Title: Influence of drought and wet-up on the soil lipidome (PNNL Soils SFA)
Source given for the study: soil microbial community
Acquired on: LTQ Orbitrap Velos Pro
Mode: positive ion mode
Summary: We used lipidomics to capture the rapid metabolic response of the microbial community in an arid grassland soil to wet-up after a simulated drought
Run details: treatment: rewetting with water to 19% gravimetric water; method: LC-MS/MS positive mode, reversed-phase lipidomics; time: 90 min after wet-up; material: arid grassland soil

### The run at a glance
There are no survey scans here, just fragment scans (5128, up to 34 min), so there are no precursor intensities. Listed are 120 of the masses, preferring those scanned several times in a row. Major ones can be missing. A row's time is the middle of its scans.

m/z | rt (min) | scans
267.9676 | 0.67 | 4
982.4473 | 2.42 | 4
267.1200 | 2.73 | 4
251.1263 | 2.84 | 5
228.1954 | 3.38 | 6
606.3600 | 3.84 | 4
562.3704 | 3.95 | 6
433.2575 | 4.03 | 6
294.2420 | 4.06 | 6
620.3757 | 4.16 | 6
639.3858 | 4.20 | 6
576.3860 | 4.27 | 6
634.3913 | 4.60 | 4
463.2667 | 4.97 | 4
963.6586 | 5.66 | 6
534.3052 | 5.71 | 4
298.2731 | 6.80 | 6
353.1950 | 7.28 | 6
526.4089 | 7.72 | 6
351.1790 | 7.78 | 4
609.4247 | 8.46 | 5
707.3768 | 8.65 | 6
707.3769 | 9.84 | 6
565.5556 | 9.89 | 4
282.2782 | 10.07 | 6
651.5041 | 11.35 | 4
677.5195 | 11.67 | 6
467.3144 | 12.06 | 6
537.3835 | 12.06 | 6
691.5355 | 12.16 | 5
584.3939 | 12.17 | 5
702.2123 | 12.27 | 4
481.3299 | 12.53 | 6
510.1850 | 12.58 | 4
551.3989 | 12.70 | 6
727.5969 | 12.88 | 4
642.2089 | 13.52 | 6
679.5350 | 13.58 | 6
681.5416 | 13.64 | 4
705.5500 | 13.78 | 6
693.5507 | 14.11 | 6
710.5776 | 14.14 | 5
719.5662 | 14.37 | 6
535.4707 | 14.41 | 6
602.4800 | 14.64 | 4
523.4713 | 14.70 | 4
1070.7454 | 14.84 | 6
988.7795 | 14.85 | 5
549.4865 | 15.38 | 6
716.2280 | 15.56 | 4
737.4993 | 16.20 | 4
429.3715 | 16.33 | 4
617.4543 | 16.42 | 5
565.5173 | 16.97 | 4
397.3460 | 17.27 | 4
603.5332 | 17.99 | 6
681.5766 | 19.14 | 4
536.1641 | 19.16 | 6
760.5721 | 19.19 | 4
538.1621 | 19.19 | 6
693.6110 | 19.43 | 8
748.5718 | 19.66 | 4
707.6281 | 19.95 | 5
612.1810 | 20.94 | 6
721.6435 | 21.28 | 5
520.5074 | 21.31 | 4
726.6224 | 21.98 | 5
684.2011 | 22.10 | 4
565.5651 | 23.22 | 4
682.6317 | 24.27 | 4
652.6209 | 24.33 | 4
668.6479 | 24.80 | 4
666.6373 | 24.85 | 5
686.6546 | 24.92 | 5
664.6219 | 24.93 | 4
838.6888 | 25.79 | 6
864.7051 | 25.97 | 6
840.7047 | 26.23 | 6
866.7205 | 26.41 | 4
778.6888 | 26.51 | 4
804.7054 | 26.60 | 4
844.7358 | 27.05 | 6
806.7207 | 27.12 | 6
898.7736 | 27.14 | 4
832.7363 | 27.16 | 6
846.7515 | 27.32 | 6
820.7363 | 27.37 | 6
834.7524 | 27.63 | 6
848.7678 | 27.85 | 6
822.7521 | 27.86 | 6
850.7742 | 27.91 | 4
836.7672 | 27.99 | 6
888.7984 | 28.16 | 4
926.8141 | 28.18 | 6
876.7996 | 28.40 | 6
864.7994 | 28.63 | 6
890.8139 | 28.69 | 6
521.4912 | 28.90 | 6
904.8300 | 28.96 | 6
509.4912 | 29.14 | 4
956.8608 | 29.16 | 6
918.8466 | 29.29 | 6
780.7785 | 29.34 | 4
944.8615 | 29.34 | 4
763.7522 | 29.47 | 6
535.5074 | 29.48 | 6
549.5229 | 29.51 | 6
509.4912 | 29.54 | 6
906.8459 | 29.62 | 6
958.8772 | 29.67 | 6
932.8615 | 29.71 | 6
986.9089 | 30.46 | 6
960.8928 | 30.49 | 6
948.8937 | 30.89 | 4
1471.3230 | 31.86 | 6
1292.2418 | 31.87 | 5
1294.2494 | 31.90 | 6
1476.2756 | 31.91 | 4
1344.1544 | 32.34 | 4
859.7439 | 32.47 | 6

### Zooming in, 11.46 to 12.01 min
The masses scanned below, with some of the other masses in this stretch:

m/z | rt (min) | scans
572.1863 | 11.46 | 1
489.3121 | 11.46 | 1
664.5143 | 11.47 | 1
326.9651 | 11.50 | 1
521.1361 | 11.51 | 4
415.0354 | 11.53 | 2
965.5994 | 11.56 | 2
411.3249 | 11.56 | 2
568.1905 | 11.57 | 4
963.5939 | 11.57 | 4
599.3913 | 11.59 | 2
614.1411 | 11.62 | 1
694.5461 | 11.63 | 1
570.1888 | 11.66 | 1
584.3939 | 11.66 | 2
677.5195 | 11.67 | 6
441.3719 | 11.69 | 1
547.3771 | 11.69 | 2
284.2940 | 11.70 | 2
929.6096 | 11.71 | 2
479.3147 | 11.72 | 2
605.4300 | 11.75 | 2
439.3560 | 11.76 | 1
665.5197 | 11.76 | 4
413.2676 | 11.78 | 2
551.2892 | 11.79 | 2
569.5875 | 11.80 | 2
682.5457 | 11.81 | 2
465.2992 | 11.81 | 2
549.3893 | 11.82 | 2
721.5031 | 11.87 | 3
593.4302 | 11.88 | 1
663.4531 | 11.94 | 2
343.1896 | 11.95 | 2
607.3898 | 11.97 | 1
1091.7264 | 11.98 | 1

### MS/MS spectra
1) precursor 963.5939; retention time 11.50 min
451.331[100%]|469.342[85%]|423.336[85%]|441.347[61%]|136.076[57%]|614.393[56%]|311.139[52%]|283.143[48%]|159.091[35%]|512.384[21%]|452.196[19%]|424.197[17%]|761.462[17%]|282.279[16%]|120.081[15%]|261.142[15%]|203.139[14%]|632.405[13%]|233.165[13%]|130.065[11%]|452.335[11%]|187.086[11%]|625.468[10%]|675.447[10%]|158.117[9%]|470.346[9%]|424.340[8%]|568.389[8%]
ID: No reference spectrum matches. Formula: undetermined. Small ions: 159.091 C10H11N2+, 158.117 C8H16NO2+, 136.076 C8H10NO+, 130.065 C9H8N+, 120.081 C8H10N+. Possible markers: 159.091 (tryptophan immonium), 136.076 (tyrosine immonium), 120.081 (phenylalanine immonium).

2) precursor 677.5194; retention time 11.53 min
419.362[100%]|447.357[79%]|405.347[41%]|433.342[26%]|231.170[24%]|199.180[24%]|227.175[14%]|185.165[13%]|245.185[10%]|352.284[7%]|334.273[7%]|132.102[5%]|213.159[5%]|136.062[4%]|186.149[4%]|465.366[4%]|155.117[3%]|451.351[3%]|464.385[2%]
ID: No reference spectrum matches. Tentative formulas, best first: C36H74N2O7P+, score 0.19; C38H69N4O6+, score 0.11. Small ions: 132.102 C6H14NO2+.

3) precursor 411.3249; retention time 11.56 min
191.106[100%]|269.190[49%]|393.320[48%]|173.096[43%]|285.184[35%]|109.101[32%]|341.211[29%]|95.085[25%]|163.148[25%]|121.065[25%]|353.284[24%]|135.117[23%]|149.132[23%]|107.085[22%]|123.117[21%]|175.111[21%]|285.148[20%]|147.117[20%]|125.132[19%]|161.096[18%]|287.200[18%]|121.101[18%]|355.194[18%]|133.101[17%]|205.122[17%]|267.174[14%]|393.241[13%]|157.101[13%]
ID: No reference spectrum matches. Formula: undetermined. Small ions: 163.148 C12H19+, 157.101 C12H13+, 149.132 C11H17+, 147.117 C11H15+, 135.117 C10H15+, 133.101 C10H13+, 125.132 C9H17+, 123.117 C9H15+, 121.101 C9H13+, 121.065 C8H9O+, 109.101 C8H13+, 107.085 C8H11+, 95.085 C7H11+.

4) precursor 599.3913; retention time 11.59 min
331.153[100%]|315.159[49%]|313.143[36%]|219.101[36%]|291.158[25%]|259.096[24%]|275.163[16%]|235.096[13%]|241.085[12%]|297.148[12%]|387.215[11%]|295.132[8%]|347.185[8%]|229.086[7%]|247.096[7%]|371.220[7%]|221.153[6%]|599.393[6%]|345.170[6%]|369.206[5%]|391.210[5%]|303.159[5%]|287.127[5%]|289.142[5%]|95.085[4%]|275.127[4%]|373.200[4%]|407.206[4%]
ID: Ion formula probably C36H55O7+. Another ion of the same compound would help confirm this.
Fragment ions:
  m/z 599.393 C36H55O7+ (precursor)
  m/z 407.206 C22H31O7+ (loss of C14H24)
  m/z 391.210 C22H31O6+
  m/z 387.215 C23H31O5+
  m/z 373.200 C22H29O5+
  m/z 371.220 C23H31O4+
  m/z 369.206 C23H29O4+
  m/z 347.185 C20H27O5+
  m/z 345.170 C20H25O5+
  m/z 331.153 C19H23O5+
  m/z 315.159 C19H23O4+
  m/z 313.143 C19H21O4+
  m/z 303.159 C18H23O4+
  m/z 297.148 C19H21O3+
  m/z 295.132 C19H19O3+
  m/z 291.158 C17H23O4+
  m/z 289.142 C17H21O4+
  m/z 287.127 C17H19O4+
  m/z 275.163 C17H23O3+
  m/z 275.127 C16H19O4+
  m/z 259.096 C15H15O4+
  m/z 247.096 C14H15O4+
  m/z 241.085 C15H13O3+
  m/z 235.096 C13H15O4+
  m/z 229.086 C14H13O3+
  m/z 221.153 C14H21O2+
  m/z 219.101 C13H15O3+
  m/z 95.085 C7H11+

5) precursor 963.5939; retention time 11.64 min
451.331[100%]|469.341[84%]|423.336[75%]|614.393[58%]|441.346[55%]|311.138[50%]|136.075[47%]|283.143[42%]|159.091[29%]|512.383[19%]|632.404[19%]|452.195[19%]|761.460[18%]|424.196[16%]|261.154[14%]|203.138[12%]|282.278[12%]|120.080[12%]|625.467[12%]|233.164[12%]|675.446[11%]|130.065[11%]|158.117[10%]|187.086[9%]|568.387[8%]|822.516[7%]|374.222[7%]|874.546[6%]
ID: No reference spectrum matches. Formula: undetermined. Small ions: 159.091 C10H11N2+, 158.117 C8H16NO2+, 136.075 C8H10NO+, 130.065 C9H8N+, 120.080 C8H10N+. Possible markers: 159.091 (tryptophan immonium), 136.075 (tyrosine immonium).

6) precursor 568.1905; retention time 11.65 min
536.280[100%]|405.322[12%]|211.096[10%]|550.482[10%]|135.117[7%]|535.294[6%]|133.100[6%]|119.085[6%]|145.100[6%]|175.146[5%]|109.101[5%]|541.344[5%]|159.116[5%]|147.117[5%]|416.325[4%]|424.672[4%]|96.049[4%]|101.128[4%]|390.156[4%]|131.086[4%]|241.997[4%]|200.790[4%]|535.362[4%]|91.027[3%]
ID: Likely siloxane background ion. This scan alone may not settle the call.

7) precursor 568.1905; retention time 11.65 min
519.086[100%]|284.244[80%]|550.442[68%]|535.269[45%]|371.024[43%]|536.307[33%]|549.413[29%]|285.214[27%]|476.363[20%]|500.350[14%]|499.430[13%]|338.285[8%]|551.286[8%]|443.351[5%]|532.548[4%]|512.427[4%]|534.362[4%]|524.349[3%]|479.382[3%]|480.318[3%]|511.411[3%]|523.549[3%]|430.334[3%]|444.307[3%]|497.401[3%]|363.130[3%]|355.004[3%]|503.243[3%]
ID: Likely siloxane background ion. This scan alone may not settle the call.

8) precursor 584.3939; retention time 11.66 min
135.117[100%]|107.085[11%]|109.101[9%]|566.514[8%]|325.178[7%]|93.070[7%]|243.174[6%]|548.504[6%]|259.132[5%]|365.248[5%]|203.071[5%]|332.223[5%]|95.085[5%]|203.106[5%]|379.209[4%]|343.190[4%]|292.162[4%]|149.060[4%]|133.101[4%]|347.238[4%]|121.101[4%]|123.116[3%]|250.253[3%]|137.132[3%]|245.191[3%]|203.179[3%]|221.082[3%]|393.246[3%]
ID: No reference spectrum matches. Formula: undetermined. Small ions: 135.117 C10H15+, 109.101 C8H13+, 107.085 C8H11+, 93.070 C7H9+.

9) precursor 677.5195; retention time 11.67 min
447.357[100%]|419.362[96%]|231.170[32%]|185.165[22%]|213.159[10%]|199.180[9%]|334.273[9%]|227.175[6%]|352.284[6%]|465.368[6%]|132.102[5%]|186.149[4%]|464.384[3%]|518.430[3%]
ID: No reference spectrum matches. Tentative formulas, best first: C36H74N2O7P+, score 0.17; C38H69N4O6+, score 0.11. Small ions: 132.102 C6H14NO2+.

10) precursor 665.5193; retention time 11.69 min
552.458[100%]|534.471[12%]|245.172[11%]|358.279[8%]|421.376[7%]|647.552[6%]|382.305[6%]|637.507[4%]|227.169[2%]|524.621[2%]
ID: C37H69N4O6+; most likely C37H68N4O6 as [M+H]+. No structure assigned. Likely class: Peptidomimetics. This scan alone may not settle the call.
Fragment ions:
  m/z 552.458 C33H62NO5+ (loss of C4H7N3O)
  m/z 534.471 C30H64NO6+ (loss of C7H5N3)
  m/z 421.376 C26H49N2O2+
  m/z 382.305 C21H40N3O3+

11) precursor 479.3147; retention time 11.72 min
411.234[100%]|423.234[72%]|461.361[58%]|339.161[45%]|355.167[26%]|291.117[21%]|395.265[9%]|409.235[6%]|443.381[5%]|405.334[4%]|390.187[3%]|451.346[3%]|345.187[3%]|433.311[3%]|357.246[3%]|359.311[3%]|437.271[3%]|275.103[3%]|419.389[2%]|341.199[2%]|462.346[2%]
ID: Ion formula probably C31H43O4+. This scan alone may not settle the call. Much of the strong signal is not assigned to this ion.

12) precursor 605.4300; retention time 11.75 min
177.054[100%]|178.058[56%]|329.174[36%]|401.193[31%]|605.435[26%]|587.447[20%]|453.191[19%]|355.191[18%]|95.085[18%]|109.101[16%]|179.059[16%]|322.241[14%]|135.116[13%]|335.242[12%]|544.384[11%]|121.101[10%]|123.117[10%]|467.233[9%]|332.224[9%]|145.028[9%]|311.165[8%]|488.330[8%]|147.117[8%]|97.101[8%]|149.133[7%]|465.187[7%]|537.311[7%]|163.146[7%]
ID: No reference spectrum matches. Formula: undetermined. Small ions: 149.133 C11H17+, 147.117 C11H15+, 135.116 C10H15+, 123.117 C9H15+, 121.101 C9H13+, 109.101 C8H13+, 97.101 C7H13+, 95.085 C7H11+.

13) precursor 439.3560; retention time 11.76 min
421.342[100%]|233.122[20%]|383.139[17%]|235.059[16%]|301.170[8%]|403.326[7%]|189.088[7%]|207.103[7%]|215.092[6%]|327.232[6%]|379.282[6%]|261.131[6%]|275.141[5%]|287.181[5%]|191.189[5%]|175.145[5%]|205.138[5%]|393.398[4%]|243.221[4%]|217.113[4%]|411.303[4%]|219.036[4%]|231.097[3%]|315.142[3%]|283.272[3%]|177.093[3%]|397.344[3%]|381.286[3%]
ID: Ion formula probably C30H47O2+.

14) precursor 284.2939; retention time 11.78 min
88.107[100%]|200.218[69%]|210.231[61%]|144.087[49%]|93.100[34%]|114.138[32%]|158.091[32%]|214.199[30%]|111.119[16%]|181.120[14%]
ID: Composition C18H38NO+; not identified further.

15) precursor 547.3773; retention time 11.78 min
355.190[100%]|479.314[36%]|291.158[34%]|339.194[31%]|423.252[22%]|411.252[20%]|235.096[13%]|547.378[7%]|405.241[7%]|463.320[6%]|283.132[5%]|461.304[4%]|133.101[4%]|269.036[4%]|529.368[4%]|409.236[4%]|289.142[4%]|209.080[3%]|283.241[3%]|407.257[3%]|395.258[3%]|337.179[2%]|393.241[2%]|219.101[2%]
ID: Ion formula probably C36H51O4+. Another ion of the same compound would help confirm this.
Fragment ions:
  m/z 547.378 C36H51O4+ (precursor)
  m/z 479.314 C31H43O4+ (loss of C5H8)
  m/z 463.320 C31H43O3+ (loss of C5H8O)
  m/z 461.304 C31H41O3+ (loss of C5H10O)
  m/z 423.252 C27H35O4+ (loss of C9H16)
  m/z 411.252 C26H35O4+ (loss of C10H16)
  m/z 405.241 C27H33O3+ (loss of C9H18O)
  m/z 355.190 C22H27O4+ (loss of C14H24)
  m/z 339.194 C22H27O3+
  m/z 291.158 C17H23O4+
  m/z 283.132 C18H19O3+
  m/z 235.096 C13H15O4+

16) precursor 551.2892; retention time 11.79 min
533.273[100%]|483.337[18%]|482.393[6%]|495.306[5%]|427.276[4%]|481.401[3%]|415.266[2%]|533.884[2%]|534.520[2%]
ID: Ion formula probably C35H39N2O4+.

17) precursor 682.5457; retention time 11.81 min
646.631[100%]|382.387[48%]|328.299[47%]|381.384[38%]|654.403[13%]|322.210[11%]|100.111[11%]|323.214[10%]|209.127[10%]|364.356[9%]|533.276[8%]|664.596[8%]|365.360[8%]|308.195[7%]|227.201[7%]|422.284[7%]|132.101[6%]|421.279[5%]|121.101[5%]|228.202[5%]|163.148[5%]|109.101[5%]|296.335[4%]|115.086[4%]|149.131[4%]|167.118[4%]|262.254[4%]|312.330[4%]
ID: Comes out with scan 10, and the two masses fit one molecule, C37H68N4O6, as [M+H]+ there and [M+NH4]+ here. The ion is then C37H72N5O6+.

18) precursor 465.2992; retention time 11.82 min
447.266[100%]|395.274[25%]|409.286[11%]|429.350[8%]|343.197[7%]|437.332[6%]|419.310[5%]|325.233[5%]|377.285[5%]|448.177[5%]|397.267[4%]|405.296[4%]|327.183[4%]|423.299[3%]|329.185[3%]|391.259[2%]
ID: Ion formula probably C30H41O4+. This scan alone may not settle the call. Much of the strong signal is not assigned to this ion.

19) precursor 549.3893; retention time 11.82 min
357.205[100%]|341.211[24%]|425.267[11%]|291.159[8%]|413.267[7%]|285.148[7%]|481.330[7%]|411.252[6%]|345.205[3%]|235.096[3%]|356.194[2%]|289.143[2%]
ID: Ion formula probably C36H53O4+.
Fragment ions:
  m/z 481.330 C31H45O4+ (loss of C5H8)
  m/z 425.267 C27H37O4+ (loss of C9H16)
  m/z 413.267 C26H37O4+ (loss of C10H16)
  m/z 411.252 C26H35O4+ (loss of C10H18)
  m/z 357.205 C22H29O4+ (loss of C14H24)
  m/z 341.211 C22H29O3+
  m/z 291.159 C17H23O4+
  m/z 285.148 C18H21O3+

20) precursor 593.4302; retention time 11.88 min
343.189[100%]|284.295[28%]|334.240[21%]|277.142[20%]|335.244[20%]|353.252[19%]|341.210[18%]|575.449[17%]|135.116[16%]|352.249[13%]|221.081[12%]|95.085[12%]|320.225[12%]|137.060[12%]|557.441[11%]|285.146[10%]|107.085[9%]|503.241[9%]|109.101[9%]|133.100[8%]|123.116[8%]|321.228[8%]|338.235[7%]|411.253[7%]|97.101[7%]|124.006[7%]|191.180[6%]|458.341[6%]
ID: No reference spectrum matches. Tentative formulas, best first: C37H57N2O4+, score 0.16. Small ions: 135.116 C10H15+, 133.100 C10H13+, 123.116 C9H15+, 109.101 C8H13+, 107.085 C8H11+, 97.101 C7H13+, 95.085 C7H11+.

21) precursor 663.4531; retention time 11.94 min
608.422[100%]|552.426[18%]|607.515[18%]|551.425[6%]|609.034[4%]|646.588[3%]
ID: Composition C42H64O4P+; not identified further. This scan alone may not settle the call.

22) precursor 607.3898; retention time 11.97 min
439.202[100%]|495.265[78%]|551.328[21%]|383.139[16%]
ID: C38H56O4P+; most likely C38H55O4P as [M+H]+. No structure assigned. Likely class: Organic phosphoric acids and derivatives.
Fragment ions:
  m/z 551.328 C34H48O4P+ (loss of C4H8)
  m/z 495.265 C30H40O4P+ (loss of C8H16)
  m/z 439.202 C26H32O4P+ (loss of C12H24)
  m/z 383.139 C22H24O4P+
Chance of each structure for C38H55O4P [M+H]+:
  16% CC(C)(C)c1ccc(OP(=O)(Oc2ccc(C(C)(C)C)cc2C(C)(C)C)Oc2ccc(C(C)(C)C)cc2C(C)(C)C)cc1 (in silico)
  4% (2-tert-butylphenyl) bis(2,4-ditert-butylphenyl) phosphate, CC(C)(C)c1ccc(OP(=O)(Oc2ccccc2C(C)(C)C)Oc2ccc(C(C)(C)C)cc2C(C)(C)C)c(C(C)(C)C)c1
  80% not listed

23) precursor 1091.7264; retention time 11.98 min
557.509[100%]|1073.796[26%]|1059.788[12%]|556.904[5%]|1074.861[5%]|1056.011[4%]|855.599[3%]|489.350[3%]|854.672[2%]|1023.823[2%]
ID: Ion formula probably C70H100NaO8+. Another ion of the same compound would help confirm this.

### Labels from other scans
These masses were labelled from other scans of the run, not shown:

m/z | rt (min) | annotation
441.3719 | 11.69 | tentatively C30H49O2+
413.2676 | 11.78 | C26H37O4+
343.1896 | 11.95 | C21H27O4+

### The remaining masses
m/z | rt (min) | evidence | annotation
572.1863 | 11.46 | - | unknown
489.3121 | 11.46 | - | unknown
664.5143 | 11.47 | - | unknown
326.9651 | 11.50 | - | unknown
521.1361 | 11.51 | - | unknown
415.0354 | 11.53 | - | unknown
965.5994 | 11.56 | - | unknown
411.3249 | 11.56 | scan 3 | unknown
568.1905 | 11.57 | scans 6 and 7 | probably a siloxane background ion
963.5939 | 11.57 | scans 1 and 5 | unknown
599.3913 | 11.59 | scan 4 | tentatively C36H55O7+
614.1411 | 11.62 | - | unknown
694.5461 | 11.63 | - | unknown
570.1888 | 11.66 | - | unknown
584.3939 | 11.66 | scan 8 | unknown
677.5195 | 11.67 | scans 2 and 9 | unknown
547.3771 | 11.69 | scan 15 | tentatively C36H51O4+
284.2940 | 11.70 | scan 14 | probably C18H38NO+
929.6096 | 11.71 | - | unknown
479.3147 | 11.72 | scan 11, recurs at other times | tentatively C31H43O4+ (the spectrum may be mixed) (perhaps background, or a peak's tail)
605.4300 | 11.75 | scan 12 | unknown
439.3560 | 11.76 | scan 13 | tentatively C30H47O2+
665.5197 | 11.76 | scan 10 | probably C37H68N4O6 [M+H]+
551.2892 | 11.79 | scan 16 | tentatively C35H39N2O4+
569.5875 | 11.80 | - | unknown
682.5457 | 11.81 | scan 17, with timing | probably [M+NH4]+ of the molecule that gives 665.5197 (C37H68N4O6)
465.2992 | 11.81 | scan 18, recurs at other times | tentatively C30H41O4+ (the spectrum may be mixed) (perhaps background, or a peak's tail)
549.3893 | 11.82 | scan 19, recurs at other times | tentatively C36H53O4+ (perhaps background, or a peak's tail)
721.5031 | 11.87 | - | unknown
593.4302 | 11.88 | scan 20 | unknown
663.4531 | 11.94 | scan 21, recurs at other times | probably C42H64O4P+ (perhaps background, or a peak's tail)
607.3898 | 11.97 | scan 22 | probably C38H55O4P [M+H]+
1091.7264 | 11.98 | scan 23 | tentatively C70H100NaO8+

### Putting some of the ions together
- At 11.76 min, 2 masses probably come from one molecule, C37H68N4O6: 665.5197 [M+H]+ and 682.5457 [M+NH4]+.